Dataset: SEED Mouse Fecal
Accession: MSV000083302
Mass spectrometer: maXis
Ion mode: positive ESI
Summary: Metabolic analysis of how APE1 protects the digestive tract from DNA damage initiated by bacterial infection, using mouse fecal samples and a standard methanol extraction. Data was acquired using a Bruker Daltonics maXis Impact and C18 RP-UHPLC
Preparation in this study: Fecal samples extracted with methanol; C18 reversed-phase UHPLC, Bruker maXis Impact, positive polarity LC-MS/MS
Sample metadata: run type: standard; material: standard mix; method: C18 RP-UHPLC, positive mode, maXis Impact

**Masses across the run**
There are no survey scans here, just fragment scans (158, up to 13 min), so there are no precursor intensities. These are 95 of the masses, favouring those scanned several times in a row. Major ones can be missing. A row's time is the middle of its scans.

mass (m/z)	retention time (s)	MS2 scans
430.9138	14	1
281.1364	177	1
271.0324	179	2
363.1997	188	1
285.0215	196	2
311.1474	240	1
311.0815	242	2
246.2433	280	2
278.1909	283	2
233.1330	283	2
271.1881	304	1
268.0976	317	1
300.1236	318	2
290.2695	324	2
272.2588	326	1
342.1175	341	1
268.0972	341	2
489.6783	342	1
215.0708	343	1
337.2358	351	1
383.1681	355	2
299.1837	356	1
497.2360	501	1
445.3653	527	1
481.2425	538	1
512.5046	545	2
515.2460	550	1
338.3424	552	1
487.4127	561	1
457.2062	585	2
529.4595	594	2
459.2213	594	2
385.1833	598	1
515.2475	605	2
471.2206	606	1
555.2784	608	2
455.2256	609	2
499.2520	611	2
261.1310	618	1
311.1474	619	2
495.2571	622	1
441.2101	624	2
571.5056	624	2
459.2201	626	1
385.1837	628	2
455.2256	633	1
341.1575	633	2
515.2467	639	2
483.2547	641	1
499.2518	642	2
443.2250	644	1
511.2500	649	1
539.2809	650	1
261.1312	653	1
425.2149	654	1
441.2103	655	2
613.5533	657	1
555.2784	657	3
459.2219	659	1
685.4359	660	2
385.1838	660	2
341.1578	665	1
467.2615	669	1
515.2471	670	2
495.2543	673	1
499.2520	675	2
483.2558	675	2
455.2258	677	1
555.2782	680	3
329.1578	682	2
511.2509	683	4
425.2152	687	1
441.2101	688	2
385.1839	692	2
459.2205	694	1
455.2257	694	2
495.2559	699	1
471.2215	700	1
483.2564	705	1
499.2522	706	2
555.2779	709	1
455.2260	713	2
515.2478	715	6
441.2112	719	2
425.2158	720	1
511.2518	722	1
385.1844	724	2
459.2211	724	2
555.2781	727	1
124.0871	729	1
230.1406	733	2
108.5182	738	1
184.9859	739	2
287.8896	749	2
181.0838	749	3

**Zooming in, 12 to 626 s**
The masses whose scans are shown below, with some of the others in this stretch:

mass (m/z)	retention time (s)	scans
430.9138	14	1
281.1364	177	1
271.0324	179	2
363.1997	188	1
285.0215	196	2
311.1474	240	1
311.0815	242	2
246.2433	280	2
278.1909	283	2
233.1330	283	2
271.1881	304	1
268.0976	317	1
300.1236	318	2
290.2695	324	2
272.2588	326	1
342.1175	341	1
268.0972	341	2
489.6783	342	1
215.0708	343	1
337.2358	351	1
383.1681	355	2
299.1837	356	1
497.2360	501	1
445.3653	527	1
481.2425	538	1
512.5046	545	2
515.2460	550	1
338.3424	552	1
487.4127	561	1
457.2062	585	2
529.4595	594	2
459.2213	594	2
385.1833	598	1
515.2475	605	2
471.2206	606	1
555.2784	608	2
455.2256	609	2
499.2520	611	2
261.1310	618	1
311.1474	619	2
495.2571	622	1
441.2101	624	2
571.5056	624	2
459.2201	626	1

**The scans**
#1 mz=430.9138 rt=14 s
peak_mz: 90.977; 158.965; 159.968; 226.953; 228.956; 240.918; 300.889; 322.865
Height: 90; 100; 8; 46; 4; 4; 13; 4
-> Likely salt cluster ion.

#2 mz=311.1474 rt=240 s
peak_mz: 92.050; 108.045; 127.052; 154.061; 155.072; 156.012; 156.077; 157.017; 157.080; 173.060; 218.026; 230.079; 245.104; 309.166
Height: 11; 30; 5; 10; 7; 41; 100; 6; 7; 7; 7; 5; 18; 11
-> Tentative composition C14H24NaO6+. This spectrum alone may not be enough to confirm it.
Peaks:
173.060 C11H9O2+
245.104 C11H17O6+ (loss of C3H7Na)

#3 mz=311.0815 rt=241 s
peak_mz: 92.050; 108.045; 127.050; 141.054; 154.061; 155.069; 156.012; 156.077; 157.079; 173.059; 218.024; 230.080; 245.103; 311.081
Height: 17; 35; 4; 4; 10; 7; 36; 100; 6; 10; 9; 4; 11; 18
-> Likely Sulfadimethoxine, COc1cc(NS(=O)(=O)c2ccc(N)cc2)nc(OC)n1 (C12H14N4O4S, [M+H]+). Class: Benzene and substituted derivatives.
Ranked candidates for C12H14N4O4S [M+H]+:
0.79 Sulfadimethoxine, COc1cc(NS(=O)(=O)c2ccc(N)cc2)nc(OC)n1
0.09 sulphamoprine, COc1cc(OC)nc(NS(=O)(=O)c2ccc(N)cc2)n1
0.05 Sulfadoxine, COc1ncnc(NS(=O)(=O)c2ccc(N)cc2)c1OC
0.07 other
Peaks:
92.050 C6H6N+ (piece *c1ccc(N)cc1)
108.045 C6H6NO+
141.054 C7H9O3+ (loss of C5H6N4OS)
154.061 C6H8N3O2+ (piece *Nc1cc(OC)nc(OC)n1)
156.012 C6H6NO2S+ (piece *S(=O)(=O)c1ccc(N)cc1)
156.077 C6H10N3O2+ (piece *Nc1cc(OC)nc(OC)n1)
218.024 C6H8N3O4S+ (piece *S(=O)(=O)Nc1cc(OC)nc(OC)n1)
245.103 C12H13N4O2+ (loss of H2O2S)
311.081 precursor

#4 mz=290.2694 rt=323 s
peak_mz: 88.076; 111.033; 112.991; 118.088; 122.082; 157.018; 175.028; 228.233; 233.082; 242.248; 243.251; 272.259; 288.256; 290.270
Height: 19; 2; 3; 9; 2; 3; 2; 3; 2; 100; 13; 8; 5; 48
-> Ion C16H36NO3+, likely [M+H]+ of C16H35NO3; structure open. Class: Organonitrogen compounds.
Ranked candidates for C16H35NO3 [M+H]+:
0.46 N,N-bis(2-hydroxyethyl)dodecan-1-amine oxide, CCCCCCCCCCCC[N+]([O-])(CCO)CCO
0.54 other
Peaks:
88.076 C4H10NO+
242.248 C15H32NO+ (loss of CH4O2)
272.259 C16H34NO2+ (loss of H2O)
290.270 precursor

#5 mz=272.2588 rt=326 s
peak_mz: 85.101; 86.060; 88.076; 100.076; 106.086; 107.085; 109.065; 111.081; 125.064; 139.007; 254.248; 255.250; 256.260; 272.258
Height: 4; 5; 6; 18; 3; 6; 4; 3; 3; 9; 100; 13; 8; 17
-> Ion C16H34NO2+, likely [M+H]+ of C16H33NO2; structure open.
Ranked candidates for C16H33NO2 [M+H]+:
0.11 CCCCCCCCCCCCN1CCOC(O)C1 (in silico)
0.89 other
Peaks:
86.060 C4H8NO+ (loss of C12H26O)
88.076 C4H10NO+ (loss of C12H24O)
100.076 C5H10NO+ (loss of C11H24O)
107.085 C8H11+
254.248 C16H32NO+ (loss of H2O)
272.258 precursor

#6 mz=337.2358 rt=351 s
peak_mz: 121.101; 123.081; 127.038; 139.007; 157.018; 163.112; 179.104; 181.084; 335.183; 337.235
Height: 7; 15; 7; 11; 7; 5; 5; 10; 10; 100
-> Tentative composition C20H33O4+.

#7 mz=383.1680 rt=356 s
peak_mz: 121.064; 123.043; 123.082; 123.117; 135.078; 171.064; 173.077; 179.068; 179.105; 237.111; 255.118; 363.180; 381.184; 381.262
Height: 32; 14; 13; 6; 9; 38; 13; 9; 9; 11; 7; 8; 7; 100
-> No annotation.

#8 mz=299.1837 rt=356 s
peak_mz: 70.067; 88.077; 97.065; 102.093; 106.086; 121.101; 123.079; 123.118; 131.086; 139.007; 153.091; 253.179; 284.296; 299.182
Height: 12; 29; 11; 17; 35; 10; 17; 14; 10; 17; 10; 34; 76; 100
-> Losses from the precursor: CH2O2 to 253.179. Small ions: 123.118 C9H15+, 106.086 C4H12NO2+, 102.093 C5H12NO+, 88.077 C4H10NO+, 70.067 C4H8N+.

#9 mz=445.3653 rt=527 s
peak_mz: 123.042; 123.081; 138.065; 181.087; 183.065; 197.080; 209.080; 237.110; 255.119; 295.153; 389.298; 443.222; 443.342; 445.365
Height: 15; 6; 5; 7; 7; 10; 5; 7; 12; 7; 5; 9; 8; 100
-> No confident match or formula.

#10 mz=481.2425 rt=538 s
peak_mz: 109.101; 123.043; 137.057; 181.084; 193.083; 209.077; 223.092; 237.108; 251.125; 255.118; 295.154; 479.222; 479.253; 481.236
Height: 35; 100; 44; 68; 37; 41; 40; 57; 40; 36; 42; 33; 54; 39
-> Unassigned.

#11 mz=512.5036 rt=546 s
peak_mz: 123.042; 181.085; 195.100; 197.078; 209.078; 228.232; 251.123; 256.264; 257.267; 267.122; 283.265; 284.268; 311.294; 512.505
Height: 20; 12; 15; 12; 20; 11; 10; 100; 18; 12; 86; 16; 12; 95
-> Tentative composition C32H66NO3+.
Peaks:
228.232 C14H30NO+
256.264 C16H34NO+
283.265 C18H35O2+
311.294 C20H39O2+
512.505 precursor

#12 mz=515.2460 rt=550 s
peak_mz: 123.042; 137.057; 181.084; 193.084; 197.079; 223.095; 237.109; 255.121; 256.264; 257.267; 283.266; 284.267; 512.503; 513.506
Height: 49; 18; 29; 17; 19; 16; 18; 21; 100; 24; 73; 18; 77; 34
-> Tentative composition C21H35N6O9+. This spectrum alone may not be enough to confirm it.

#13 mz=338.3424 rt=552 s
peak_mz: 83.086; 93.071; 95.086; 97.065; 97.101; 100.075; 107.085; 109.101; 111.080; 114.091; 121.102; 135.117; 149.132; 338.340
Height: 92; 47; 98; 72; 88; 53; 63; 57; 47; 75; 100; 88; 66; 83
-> Ion C22H44NO+, likely [M+H]+ of C22H43NO; structure open. Class: Fatty Acyls.
Peaks:
83.086 C6H11+
93.071 C7H9+
95.086 C7H11+
97.065 C6H9O+
97.101 C7H13+
100.075 C5H10NO+
107.085 C8H11+
109.101 C8H13+
111.080 C7H11O+
114.091 C6H12NO+
121.102 C9H13+
135.117 C10H15+
149.132 C11H17+
338.340 precursor

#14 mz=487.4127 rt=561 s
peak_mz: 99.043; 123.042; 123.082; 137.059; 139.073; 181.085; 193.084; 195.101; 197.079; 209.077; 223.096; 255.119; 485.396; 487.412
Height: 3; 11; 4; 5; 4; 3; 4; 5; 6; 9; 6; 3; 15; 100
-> Unassigned.

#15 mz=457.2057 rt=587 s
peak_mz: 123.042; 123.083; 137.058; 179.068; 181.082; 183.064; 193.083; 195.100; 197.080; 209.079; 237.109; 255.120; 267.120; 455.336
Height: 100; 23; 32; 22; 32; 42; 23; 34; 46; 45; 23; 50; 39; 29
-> Ion C20H34NaO10+, likely [M+Na]+ of C20H34O10; structure open. A better scan would help confirm this.

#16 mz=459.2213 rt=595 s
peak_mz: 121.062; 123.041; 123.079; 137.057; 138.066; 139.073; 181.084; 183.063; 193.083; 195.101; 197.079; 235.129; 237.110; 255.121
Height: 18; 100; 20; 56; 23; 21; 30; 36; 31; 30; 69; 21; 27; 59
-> Tentative composition C20H36NaO10+. This ion alone may not settle the call.
Peaks:
139.073 C6H12NaO2+

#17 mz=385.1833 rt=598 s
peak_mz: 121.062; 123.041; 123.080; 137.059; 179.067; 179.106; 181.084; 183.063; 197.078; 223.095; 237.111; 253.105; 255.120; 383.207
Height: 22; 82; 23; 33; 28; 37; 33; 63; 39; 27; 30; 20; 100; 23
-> Ranked ion formulas (unconfirmed): C17H30NaO8+, score 0.12.

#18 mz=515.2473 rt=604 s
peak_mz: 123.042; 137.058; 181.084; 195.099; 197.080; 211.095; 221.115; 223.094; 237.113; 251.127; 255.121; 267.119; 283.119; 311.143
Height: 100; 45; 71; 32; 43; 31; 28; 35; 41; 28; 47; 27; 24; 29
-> Tentative composition C21H35N6O9+. This spectrum alone may not be enough to confirm it.

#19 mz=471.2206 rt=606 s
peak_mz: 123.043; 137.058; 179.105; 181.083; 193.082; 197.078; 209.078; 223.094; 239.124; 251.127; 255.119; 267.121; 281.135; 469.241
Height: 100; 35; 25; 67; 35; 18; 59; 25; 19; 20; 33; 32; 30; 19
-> Ranked ion formulas (unconfirmed): C21H36NaO10+, score 0.13.

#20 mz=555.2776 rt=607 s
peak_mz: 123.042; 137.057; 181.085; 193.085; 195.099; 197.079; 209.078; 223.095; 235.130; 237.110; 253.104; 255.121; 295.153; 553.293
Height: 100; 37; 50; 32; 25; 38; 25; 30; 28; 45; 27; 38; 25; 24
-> Ranked ion formulas (unconfirmed): C26H44NaO11+, score 0.11.

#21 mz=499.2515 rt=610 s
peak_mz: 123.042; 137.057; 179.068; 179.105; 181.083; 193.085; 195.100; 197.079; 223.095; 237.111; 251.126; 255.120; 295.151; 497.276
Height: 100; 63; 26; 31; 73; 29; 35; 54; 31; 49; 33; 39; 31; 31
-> Tentative composition C23H40NaO10+. A better scan would help confirm this.

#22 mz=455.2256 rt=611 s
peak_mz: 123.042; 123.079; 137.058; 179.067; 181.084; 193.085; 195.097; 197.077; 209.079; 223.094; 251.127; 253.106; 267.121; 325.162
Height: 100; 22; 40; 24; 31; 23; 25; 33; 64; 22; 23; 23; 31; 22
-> Ion C21H36NaO9+, likely [M+Na]+ of C21H36O9; structure open. A better scan would help confirm this.
Peaks:
223.094 C10H16NaO4+

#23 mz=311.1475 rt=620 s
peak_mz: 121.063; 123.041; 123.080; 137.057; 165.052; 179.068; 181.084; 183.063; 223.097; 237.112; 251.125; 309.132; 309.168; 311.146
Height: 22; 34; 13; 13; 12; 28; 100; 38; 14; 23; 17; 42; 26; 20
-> Tentative composition C14H24NaO6+. This spectrum alone may not be enough to confirm it.
Peaks:
223.097 C12H15O4+
251.125 C12H20NaO4+ (loss of C2H4O2)
311.146 precursor

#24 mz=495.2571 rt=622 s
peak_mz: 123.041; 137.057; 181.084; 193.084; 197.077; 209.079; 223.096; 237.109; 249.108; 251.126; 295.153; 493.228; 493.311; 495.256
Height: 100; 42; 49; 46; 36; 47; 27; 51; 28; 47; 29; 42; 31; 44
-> Ranked ion formulas (unconfirmed): C24H40NaO9+, score 0.08.

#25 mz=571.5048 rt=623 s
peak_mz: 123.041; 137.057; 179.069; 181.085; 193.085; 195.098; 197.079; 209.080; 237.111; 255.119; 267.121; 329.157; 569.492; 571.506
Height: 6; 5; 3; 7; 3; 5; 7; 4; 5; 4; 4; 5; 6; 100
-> Ranked ion formulas (unconfirmed): C33H67N2O5+, score 0.35.

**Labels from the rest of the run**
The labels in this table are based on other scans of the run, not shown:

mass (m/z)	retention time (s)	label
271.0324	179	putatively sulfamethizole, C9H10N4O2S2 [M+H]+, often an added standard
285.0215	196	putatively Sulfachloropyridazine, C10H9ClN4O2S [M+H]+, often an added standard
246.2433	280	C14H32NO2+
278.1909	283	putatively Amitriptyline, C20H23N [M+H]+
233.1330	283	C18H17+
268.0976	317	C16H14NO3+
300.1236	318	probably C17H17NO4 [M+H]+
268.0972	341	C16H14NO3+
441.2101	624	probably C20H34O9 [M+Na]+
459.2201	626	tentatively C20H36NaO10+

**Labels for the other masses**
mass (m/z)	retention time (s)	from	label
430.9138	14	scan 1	probably a salt cluster ion
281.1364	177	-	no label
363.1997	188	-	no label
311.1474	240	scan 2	tentatively C14H24NaO6+
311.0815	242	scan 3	likely Sulfadimethoxine, C12H14N4O4S [M+H]+, often an added standard
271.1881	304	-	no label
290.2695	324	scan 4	probably C16H35NO3 [M+H]+
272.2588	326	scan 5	probably C16H33NO2 [M+H]+
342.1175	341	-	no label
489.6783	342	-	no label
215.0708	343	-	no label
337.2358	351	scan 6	tentatively C20H33O4+
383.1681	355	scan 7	no label
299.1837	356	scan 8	no label
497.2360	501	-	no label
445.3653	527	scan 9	no label
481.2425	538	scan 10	no label
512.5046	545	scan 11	tentatively C32H66NO3+
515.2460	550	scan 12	tentatively C21H35N6O9+
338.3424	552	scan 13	probably C22H43NO [M+H]+
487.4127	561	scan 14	no label
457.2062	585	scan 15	probably C20H34O10 [M+Na]+
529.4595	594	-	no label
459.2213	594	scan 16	tentatively C20H36NaO10+
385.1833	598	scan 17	no label
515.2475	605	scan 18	tentatively C21H35N6O9+
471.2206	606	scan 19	no label
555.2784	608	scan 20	no label
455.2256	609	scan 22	probably C21H36O9 [M+Na]+
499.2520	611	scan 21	tentatively C23H40NaO10+
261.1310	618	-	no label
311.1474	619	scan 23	tentatively C14H24NaO6+
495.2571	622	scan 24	no label
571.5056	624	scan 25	no label